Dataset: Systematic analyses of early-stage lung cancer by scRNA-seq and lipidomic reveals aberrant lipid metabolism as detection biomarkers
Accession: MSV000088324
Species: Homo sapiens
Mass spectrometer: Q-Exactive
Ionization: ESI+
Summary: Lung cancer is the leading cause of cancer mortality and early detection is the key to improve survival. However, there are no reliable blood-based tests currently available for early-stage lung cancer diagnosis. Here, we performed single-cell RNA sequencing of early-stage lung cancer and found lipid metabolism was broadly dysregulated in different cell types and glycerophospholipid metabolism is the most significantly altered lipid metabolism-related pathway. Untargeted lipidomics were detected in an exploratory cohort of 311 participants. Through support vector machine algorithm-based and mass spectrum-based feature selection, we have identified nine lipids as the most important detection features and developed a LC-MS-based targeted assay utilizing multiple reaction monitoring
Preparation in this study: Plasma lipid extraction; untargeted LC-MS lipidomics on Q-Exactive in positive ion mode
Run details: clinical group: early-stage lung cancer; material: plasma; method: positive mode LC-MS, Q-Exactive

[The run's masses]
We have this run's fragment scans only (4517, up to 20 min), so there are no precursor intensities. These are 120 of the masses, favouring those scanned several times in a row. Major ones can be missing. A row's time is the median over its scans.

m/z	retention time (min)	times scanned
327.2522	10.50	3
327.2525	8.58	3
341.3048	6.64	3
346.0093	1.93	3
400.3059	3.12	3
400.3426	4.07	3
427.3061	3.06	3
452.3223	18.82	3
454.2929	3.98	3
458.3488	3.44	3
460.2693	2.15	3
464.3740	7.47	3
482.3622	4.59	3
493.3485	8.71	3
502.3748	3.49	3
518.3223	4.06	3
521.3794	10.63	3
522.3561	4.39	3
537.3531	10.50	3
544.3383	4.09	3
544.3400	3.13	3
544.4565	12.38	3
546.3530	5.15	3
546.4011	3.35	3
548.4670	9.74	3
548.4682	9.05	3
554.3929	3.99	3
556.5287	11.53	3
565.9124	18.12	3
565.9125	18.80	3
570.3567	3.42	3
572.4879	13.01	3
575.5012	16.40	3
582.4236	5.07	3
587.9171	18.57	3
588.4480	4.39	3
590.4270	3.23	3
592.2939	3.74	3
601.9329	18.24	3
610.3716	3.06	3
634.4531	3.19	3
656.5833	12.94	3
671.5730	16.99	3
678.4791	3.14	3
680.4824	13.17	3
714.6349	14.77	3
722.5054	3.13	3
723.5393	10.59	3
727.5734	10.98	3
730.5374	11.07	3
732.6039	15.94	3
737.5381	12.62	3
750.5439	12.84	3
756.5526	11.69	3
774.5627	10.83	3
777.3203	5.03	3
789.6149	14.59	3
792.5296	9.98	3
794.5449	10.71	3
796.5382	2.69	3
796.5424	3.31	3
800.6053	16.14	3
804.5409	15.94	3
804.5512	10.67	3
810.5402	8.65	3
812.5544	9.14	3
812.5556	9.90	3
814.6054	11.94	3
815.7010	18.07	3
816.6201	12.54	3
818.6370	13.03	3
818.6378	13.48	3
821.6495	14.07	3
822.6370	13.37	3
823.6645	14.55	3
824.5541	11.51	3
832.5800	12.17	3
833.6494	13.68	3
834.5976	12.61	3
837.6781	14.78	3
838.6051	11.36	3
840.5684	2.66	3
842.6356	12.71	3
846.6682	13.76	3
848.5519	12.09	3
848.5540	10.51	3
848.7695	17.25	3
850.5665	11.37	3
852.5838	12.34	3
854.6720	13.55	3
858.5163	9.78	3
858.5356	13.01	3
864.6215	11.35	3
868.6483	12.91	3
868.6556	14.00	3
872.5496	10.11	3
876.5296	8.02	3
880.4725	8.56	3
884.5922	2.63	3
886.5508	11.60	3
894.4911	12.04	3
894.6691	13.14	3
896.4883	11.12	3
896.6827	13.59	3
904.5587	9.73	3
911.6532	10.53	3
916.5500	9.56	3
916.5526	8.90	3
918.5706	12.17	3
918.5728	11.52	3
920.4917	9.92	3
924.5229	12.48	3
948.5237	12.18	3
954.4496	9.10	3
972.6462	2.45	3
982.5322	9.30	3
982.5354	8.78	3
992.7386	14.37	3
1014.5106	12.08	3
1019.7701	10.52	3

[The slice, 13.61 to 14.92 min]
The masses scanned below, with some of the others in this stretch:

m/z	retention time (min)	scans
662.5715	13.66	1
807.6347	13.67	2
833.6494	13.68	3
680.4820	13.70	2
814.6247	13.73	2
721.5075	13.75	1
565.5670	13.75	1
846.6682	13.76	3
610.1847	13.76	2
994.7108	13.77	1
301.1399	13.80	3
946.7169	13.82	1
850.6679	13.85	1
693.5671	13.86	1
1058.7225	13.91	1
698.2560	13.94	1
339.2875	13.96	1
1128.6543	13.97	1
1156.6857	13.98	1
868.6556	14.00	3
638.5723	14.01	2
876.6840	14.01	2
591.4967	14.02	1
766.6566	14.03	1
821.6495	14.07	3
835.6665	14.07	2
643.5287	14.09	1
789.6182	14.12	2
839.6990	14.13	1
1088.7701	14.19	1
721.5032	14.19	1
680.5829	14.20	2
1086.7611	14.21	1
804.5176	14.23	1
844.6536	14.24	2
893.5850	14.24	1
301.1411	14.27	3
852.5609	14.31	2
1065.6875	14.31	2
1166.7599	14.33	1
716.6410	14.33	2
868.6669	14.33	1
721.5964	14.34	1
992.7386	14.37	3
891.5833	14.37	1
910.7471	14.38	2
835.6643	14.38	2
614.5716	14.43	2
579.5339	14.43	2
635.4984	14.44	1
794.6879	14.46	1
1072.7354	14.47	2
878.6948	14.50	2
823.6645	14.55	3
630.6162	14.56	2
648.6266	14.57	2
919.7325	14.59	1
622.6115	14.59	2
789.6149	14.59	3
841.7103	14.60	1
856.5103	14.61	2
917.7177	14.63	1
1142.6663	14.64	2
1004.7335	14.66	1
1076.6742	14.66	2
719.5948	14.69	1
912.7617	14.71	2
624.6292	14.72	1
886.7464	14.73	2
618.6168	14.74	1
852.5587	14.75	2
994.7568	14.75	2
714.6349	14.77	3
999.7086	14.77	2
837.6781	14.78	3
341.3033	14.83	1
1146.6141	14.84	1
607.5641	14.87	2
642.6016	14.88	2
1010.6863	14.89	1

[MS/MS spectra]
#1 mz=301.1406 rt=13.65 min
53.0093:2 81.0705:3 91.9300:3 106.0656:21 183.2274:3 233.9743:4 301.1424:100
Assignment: Low-mass fragments fit 106.0656 C7H8N+, 81.0705 C6H9+. Formula: undetermined. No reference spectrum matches.

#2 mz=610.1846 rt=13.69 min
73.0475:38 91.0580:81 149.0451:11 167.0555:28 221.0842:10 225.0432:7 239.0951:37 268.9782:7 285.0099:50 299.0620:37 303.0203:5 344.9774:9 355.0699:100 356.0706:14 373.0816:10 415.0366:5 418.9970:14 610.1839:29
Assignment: Likely siloxane background ion. Estimated probability 0.95.

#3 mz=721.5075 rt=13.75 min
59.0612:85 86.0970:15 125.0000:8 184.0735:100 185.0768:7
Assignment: Tentative composition C44H70N2O4P+. This ion alone may not settle the call. Estimated probability 0.84.
Assigned peaks: 184.0735 = C5H15NO4P+; 86.0970 = C5H12N+; 59.0612 = C2H7N2+

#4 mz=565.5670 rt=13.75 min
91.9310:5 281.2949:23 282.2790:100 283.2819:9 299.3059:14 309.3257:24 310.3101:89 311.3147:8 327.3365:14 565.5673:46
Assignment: [M+H]+ of C36H72N2O2; probably N-[2-(hexadecanoylamino)ethyl]octadecanamide, CCCCCCCCCCCCCCCCCC(=O)NCCNC(=O)CCCCCCCCCCCCCCC or a near isomer. Estimated probability 0.73.
Assigned peaks: 565.5673 = precursor; 327.3365 = C20H43N2O+; 310.3101 = C20H40NO+; 309.3257 = C20H41N2+; 299.3059 = C18H39N2O+; 282.2790 = C18H36NO+; 281.2949 = C18H37N2+

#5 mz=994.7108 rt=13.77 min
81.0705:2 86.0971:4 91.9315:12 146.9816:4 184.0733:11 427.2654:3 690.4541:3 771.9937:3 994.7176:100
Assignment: Low-mass fragments fit 86.0971 C5H12N+, 81.0705 C6H9+. Formula: undetermined. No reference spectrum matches.

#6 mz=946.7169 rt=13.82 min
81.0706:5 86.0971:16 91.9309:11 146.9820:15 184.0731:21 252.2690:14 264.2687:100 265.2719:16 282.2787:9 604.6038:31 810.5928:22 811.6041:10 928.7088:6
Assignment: C52H100NO13+; most likely C52H99NO13 as [M+H]+. No structure assigned. Estimated probability 0.86. Class: Sphingolipids.
Assigned peaks: 928.7088 = C52H98NO12+ (H2O lost); 810.5928 = C42H84NO13+; 604.6038 = C40H78NO2+; 282.2787 = C18H36NO+; 264.2687 = C18H34N+; 252.2690 = C17H34N+; 86.0971 = C5H12N+; 81.0706 = C6H9+

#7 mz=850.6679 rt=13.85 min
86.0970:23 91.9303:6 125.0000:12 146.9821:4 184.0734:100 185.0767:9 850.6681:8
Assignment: Likely the lipid PC O-42:5 (C50H92NO7P, [M+H]+). Estimated probability 0.89.
Assigned peaks: 850.6681 = precursor; 184.0734 = C5H15NO4P+; 125.0000 = C2H6O4P+; 86.0970 = C5H12N+

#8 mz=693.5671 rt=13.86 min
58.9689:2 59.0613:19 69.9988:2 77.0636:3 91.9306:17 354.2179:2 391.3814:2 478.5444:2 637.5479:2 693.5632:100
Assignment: Tentative composition C40H78NaO7+. This ion alone may not settle the call.

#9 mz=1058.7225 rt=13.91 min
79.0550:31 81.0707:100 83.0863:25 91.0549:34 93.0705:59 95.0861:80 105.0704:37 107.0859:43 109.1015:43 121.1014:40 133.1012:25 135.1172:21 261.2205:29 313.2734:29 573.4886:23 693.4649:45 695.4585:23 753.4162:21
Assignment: Low-mass fragments fit 105.0704 C8H9+, 95.0861 C7H11+, 93.0705 C7H9+, 91.0549 C7H7+, 83.0863 C6H11+, 81.0707 C6H9+, 79.0550 C6H7+. Often a marker: 91.0549 (benzyl or tropylium); isomers are possible. Formula: undetermined. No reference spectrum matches.

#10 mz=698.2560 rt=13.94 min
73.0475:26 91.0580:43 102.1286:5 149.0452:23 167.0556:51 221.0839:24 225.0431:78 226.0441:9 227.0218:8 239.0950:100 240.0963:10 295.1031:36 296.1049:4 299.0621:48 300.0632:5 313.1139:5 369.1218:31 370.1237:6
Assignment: Likely siloxane background ion. Estimated probability 0.95.

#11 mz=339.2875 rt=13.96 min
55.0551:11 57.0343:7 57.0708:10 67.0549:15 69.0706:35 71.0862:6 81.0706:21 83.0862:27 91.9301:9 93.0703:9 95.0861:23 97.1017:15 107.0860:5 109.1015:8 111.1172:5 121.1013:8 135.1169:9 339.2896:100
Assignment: Tentative composition C21H39O3+. A better scan would help confirm this. Estimated probability 0.85.
Assigned peaks: 339.2896 = precursor; 135.1169 = C10H15+; 121.1013 = C9H13+; 111.1172 = C8H15+; 109.1015 = C8H13+; 107.0860 = C8H11+; 97.1017 = C7H13+; 95.0861 = C7H11+; 93.0703 = C7H9+; 83.0862 = C6H11+; 81.0706 = C6H9+; 71.0862 = C5H11+; 69.0706 = C5H9+; 67.0549 = C5H7+; 57.0708 = C4H9+; 57.0343 = C3H5O+; 55.0551 = C4H7+

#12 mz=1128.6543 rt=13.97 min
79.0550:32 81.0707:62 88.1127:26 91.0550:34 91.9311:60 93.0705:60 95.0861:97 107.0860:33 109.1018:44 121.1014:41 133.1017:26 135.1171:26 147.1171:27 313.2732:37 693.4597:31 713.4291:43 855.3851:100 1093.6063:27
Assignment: Low-mass fragments fit 109.1018 C8H13+, 107.0860 C8H11+, 95.0861 C7H11+, 93.0705 C7H9+, 91.0550 C7H7+, 88.1127 C5H14N+, 81.0707 C6H9+, 79.0550 C6H7+. Often a marker: 91.0550 (benzyl or tropylium); isomers are possible. Formula: undetermined. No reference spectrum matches.

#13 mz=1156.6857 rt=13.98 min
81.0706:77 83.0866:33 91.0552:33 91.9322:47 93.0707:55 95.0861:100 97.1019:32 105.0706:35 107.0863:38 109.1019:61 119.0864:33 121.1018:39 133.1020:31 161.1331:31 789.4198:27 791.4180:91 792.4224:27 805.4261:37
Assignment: Low-mass fragments fit 133.1020 C10H13+, 121.1018 C9H13+, 119.0864 C9H11+, 109.1019 C8H13+, 107.0863 C8H11+, 105.0706 C8H9+, 97.1019 C7H13+, 95.0861 C7H11+, 93.0707 C7H9+, 91.0552 C7H7+, 83.0866 C6H11+, 81.0706 C6H9+. Often a marker: 91.0552 (benzyl or tropylium); isomers are possible. Formula: undetermined. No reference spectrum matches.

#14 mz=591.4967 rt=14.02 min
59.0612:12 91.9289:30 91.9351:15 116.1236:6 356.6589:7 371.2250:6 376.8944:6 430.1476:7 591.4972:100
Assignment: Tentative composition C35H68NaO5+. This ion alone may not settle the call.

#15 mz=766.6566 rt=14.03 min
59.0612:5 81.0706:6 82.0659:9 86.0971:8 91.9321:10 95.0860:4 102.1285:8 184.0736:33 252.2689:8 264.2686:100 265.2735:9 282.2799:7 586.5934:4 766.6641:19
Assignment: Low-mass fragments fit 102.1285 C6H16N+, 86.0971 C5H12N+, 82.0659 C5H8N+, 81.0706 C6H9+, 59.0612 C2H7N2+. Formula: undetermined. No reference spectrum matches.

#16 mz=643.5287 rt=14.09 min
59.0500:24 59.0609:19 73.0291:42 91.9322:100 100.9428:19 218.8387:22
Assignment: Composition C39H72NaO5+; not identified further. This ion alone may not settle the call.

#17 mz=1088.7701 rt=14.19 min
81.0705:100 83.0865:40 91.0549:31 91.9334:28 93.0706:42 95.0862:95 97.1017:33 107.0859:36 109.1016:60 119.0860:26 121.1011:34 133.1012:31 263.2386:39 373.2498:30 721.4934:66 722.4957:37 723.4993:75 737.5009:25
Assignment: Low-mass fragments fit 109.1016 C8H13+, 97.1017 C7H13+, 95.0862 C7H11+, 93.0706 C7H9+, 91.0549 C7H7+, 83.0865 C6H11+, 81.0705 C6H9+. Often a marker: 91.0549 (benzyl or tropylium); isomers are possible. Formula: undetermined. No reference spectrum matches.

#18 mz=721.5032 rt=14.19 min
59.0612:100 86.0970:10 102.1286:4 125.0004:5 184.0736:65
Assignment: Low-mass fragments fit 86.0970 C5H12N+, 59.0612 C2H7N2+. Formula: undetermined. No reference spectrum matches.

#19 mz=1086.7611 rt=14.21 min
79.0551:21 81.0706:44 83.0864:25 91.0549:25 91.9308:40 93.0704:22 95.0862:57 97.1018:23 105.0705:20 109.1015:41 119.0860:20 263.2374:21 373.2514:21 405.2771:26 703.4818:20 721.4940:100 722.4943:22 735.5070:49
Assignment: Low-mass fragments fit 119.0860 C9H11+, 105.0705 C8H9+, 97.1018 C7H13+, 95.0862 C7H11+, 93.0704 C7H9+, 91.0549 C7H7+, 83.0864 C6H11+, 81.0706 C6H9+, 79.0551 C6H7+. Often a marker: 91.0549 (benzyl or tropylium); isomers are possible. Formula: undetermined. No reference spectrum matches.

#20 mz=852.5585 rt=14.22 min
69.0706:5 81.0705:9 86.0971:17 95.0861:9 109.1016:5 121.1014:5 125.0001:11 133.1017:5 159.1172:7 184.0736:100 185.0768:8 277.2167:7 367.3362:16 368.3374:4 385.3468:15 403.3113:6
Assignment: Low-mass fragments fit 95.0861 C7H11+, 86.0971 C5H12N+, 81.0705 C6H9+. Formula: undetermined. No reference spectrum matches.

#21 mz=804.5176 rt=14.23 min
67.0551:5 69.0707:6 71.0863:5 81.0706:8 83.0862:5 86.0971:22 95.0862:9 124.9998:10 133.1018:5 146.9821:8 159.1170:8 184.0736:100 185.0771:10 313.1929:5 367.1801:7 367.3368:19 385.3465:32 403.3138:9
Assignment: Low-mass fragments fit 95.0862 C7H11+, 86.0971 C5H12N+, 81.0706 C6H9+, 69.0707 C5H9+. Formula: undetermined. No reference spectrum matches.

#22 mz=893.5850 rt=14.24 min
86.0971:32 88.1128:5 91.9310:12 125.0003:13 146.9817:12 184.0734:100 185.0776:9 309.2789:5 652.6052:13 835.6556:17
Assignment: Low-mass fragments fit 88.1128 C5H14N+, 86.0971 C5H12N+. Formula: undetermined. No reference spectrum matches.

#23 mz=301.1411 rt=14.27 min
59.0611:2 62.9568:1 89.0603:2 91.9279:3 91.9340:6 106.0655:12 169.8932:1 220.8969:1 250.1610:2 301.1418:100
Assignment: Low-mass fragments fit 89.0603 C4H9O2+, 59.0611 C2H7N2+. Often a marker: 89.0603 (polyethylene glycol unit); isomers are possible. Formula: undetermined. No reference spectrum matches.

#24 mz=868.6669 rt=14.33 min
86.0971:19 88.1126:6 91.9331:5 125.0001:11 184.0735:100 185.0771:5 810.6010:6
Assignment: Low-mass fragments fit 88.1126 C5H14N+, 86.0971 C5H12N+. Formula: undetermined. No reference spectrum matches.

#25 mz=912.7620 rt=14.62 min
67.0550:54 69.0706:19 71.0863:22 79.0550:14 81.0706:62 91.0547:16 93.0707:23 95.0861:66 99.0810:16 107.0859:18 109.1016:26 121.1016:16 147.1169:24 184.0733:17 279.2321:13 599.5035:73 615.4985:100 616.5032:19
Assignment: Tentative composition C57H102NO7+.
Assigned peaks: 615.4985 = C39H67O5+; 599.5035 = C39H67O4+; 279.2321 = C18H31O2+; 147.1169 = C11H15+; 121.1016 = C9H13+; 109.1016 = C8H13+; 107.0859 = C8H11+; 99.0810 = C6H11O+; 95.0861 = C7H11+; 93.0707 = C7H9+; 91.0547 = C7H7+; 81.0706 = C6H9+; 79.0550 = C6H7+; 71.0863 = C5H11+; 69.0706 = C5H9+; 67.0550 = C5H7+

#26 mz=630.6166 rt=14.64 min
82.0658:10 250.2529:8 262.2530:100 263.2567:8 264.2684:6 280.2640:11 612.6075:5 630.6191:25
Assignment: Composition C42H80NO2+; not identified further. Estimated probability 1.00.
Assigned peaks: 630.6191 = precursor; 612.6075 = C42H78NO+ (H2O lost); 280.2640 = C18H34NO+; 264.2684 = C18H34N+; 262.2530 = C18H32N+; 250.2529 = C17H32N+; 82.0658 = C5H8N+

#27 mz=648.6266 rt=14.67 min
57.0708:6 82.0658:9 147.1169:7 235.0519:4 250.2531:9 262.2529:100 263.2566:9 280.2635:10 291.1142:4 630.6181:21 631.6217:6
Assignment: C42H82NO3+; most likely C42H81NO3 as [M+H]+. No structure assigned. Estimated probability 0.99.
Assigned peaks: 630.6181 = C42H80NO2+ (H2O lost); 280.2635 = C18H34NO+; 262.2529 = C18H32N+; 250.2531 = C17H32N+; 147.1169 = C11H15+; 82.0658 = C5H8N+; 57.0708 = C4H9+

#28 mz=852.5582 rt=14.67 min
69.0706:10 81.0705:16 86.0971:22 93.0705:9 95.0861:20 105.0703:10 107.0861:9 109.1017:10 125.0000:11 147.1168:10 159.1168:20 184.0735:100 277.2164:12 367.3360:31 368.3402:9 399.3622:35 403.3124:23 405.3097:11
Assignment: [M+H]+ of PC 42:11, C50H78NO8P (rule-based lipid annotation).
Assigned peaks: 399.3622 = C28H47O+; 367.3360 = C27H43+; 277.2164 = C18H29O2+; 184.0735 = C5H15NO4P+; 159.1168 = C12H15+; 147.1168 = C11H15+; 125.0000 = C2H6O4P+; 109.1017 = C8H13+; 107.0861 = C8H11+; 105.0703 = C8H9+; 95.0861 = C7H11+; 93.0705 = C7H9+; 86.0971 = C5H12N+; 81.0705 = C6H9+; 69.0706 = C5H9+

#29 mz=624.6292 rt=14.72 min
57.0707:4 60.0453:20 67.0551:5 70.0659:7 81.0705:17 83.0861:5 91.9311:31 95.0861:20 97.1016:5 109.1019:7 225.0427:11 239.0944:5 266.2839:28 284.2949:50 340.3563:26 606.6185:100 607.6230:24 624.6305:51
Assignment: Lipid Cer 40:0;O2 (C40H81NO3, [M+H]+); chains and positions are not fixed. Estimated probability 0.93.
Assigned peaks: 624.6305 = precursor; 606.6185 = C40H80NO2+ (H2O lost); 340.3563 = C22H46NO+; 284.2949 = C18H38NO+; 266.2839 = C18H36N+; 109.1019 = C8H13+; 97.1016 = C7H13+; 95.0861 = C7H11+; 83.0861 = C6H11+; 81.0705 = C6H9+; 70.0659 = C4H8N+; 67.0551 = C5H7+; 60.0453 = C2H6NO+; 57.0707 = C4H9+

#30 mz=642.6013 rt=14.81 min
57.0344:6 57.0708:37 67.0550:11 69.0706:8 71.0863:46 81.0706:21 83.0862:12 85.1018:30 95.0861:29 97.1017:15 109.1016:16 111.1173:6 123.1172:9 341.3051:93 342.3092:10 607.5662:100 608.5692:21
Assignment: Composition C39H80NO5+; not identified further. Estimated probability 1.00.
Assigned peaks: 607.5662 = C39H75O4+ (H2O + NH3 lost); 341.3051 = C21H41O3+; 123.1172 = C9H15+; 111.1173 = C8H15+; 109.1016 = C8H13+; 97.1017 = C7H13+; 95.0861 = C7H11+; 85.1018 = C6H13+; 83.0862 = C6H11+; 81.0706 = C6H9+; 71.0863 = C5H11+; 69.0706 = C5H9+; 67.0550 = C5H7+; 57.0708 = C4H9+; 57.0344 = C3H5O+

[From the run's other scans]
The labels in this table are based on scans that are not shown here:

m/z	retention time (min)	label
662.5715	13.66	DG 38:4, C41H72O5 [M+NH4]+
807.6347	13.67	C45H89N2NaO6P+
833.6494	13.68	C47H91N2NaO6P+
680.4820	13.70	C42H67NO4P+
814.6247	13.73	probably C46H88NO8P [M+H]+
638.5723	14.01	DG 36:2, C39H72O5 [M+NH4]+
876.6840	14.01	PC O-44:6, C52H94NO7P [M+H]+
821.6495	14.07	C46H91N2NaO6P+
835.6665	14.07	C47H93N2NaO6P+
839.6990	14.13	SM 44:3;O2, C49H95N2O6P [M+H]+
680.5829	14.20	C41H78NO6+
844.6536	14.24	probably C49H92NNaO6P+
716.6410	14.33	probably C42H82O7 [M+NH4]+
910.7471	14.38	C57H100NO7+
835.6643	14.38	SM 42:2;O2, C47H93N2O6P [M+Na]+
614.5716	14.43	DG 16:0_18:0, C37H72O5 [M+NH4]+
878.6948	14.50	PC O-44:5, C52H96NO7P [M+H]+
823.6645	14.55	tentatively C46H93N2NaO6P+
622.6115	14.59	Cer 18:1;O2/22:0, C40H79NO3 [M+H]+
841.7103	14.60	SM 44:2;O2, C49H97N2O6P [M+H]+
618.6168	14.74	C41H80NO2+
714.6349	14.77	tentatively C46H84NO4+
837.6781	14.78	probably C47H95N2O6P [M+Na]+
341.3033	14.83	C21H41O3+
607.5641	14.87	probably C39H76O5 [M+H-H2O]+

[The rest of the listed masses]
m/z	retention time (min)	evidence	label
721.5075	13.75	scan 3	tentatively C44H70N2O4P+
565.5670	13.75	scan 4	likely N-[2-(hexadecanoylamino)ethyl]octadecanamide or an isomer, C36H72N2O2 [M+H]+, usually a lab contaminant
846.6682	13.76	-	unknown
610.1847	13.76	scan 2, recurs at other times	probably a siloxane background ion (perhaps background, or a peak's tail)
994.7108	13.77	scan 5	unknown
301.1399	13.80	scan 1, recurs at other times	unknown (perhaps background, or a peak's tail)
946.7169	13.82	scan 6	probably C52H99NO13 [M+H]+
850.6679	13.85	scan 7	likely PC O-42:5, C50H92NO7P [M+H]+
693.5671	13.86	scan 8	tentatively C40H78NaO7+
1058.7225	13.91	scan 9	unknown
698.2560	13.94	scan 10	probably a siloxane background ion
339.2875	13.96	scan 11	tentatively C21H39O3+
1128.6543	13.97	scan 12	unknown
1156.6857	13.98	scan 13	unknown
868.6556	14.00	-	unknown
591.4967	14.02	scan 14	tentatively C35H68NaO5+
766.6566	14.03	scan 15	unknown
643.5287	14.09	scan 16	probably C39H72NaO5+
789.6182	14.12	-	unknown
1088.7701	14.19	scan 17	unknown
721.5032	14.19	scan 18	unknown
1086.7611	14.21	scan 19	unknown
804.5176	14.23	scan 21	unknown
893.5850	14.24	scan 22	unknown
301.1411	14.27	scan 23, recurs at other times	unknown (perhaps background, or a peak's tail)
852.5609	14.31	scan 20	unknown
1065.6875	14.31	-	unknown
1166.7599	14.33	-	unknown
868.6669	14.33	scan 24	unknown
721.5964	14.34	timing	probably [M+Na]+ of the molecule that gives 716.6410 (C42H82O7)
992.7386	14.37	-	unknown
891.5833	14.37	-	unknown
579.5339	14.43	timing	probably [M+H-H2O]+ of the molecule that gives 614.5716 (DG 16:0_18:0)
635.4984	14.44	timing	probably [M+K]+ of the molecule that gives 614.5716 (DG 16:0_18:0)
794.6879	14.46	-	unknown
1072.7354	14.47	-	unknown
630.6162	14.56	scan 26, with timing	probably [M+H-H2O]+ of the molecule that gives 648.6266 (C42H81NO3)
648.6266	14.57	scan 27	probably C42H81NO3 [M+H]+
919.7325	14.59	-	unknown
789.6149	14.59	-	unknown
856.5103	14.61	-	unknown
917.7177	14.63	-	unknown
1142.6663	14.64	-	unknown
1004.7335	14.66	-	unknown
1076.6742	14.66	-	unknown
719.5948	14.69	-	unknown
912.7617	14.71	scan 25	tentatively C57H102NO7+
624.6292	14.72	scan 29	Cer 40:0;O2, C40H81NO3 [M+H]+
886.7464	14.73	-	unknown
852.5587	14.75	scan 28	PC 42:11, C50H78NO8P [M+H]+
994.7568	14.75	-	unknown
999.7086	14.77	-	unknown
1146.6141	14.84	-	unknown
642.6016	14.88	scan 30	C39H80NO5+
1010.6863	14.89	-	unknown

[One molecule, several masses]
- At 14.33 min, 2 masses probably come from one molecule, C42H82O7: 716.6410 [M+NH4]+ and 721.5964 [M+Na]+.
- At 14.43 min, 3 masses probably come from one molecule, DG 16:0_18:0 (C37H72O5): 614.5716 [M+NH4]+, 635.4984 [M+K]+ and 579.5339 [M+H-H2O]+.
- At 14.57 min, 2 masses probably come from one molecule, C42H81NO3: 648.6266 [M+H]+ and 630.6162 [M+H-H2O]+.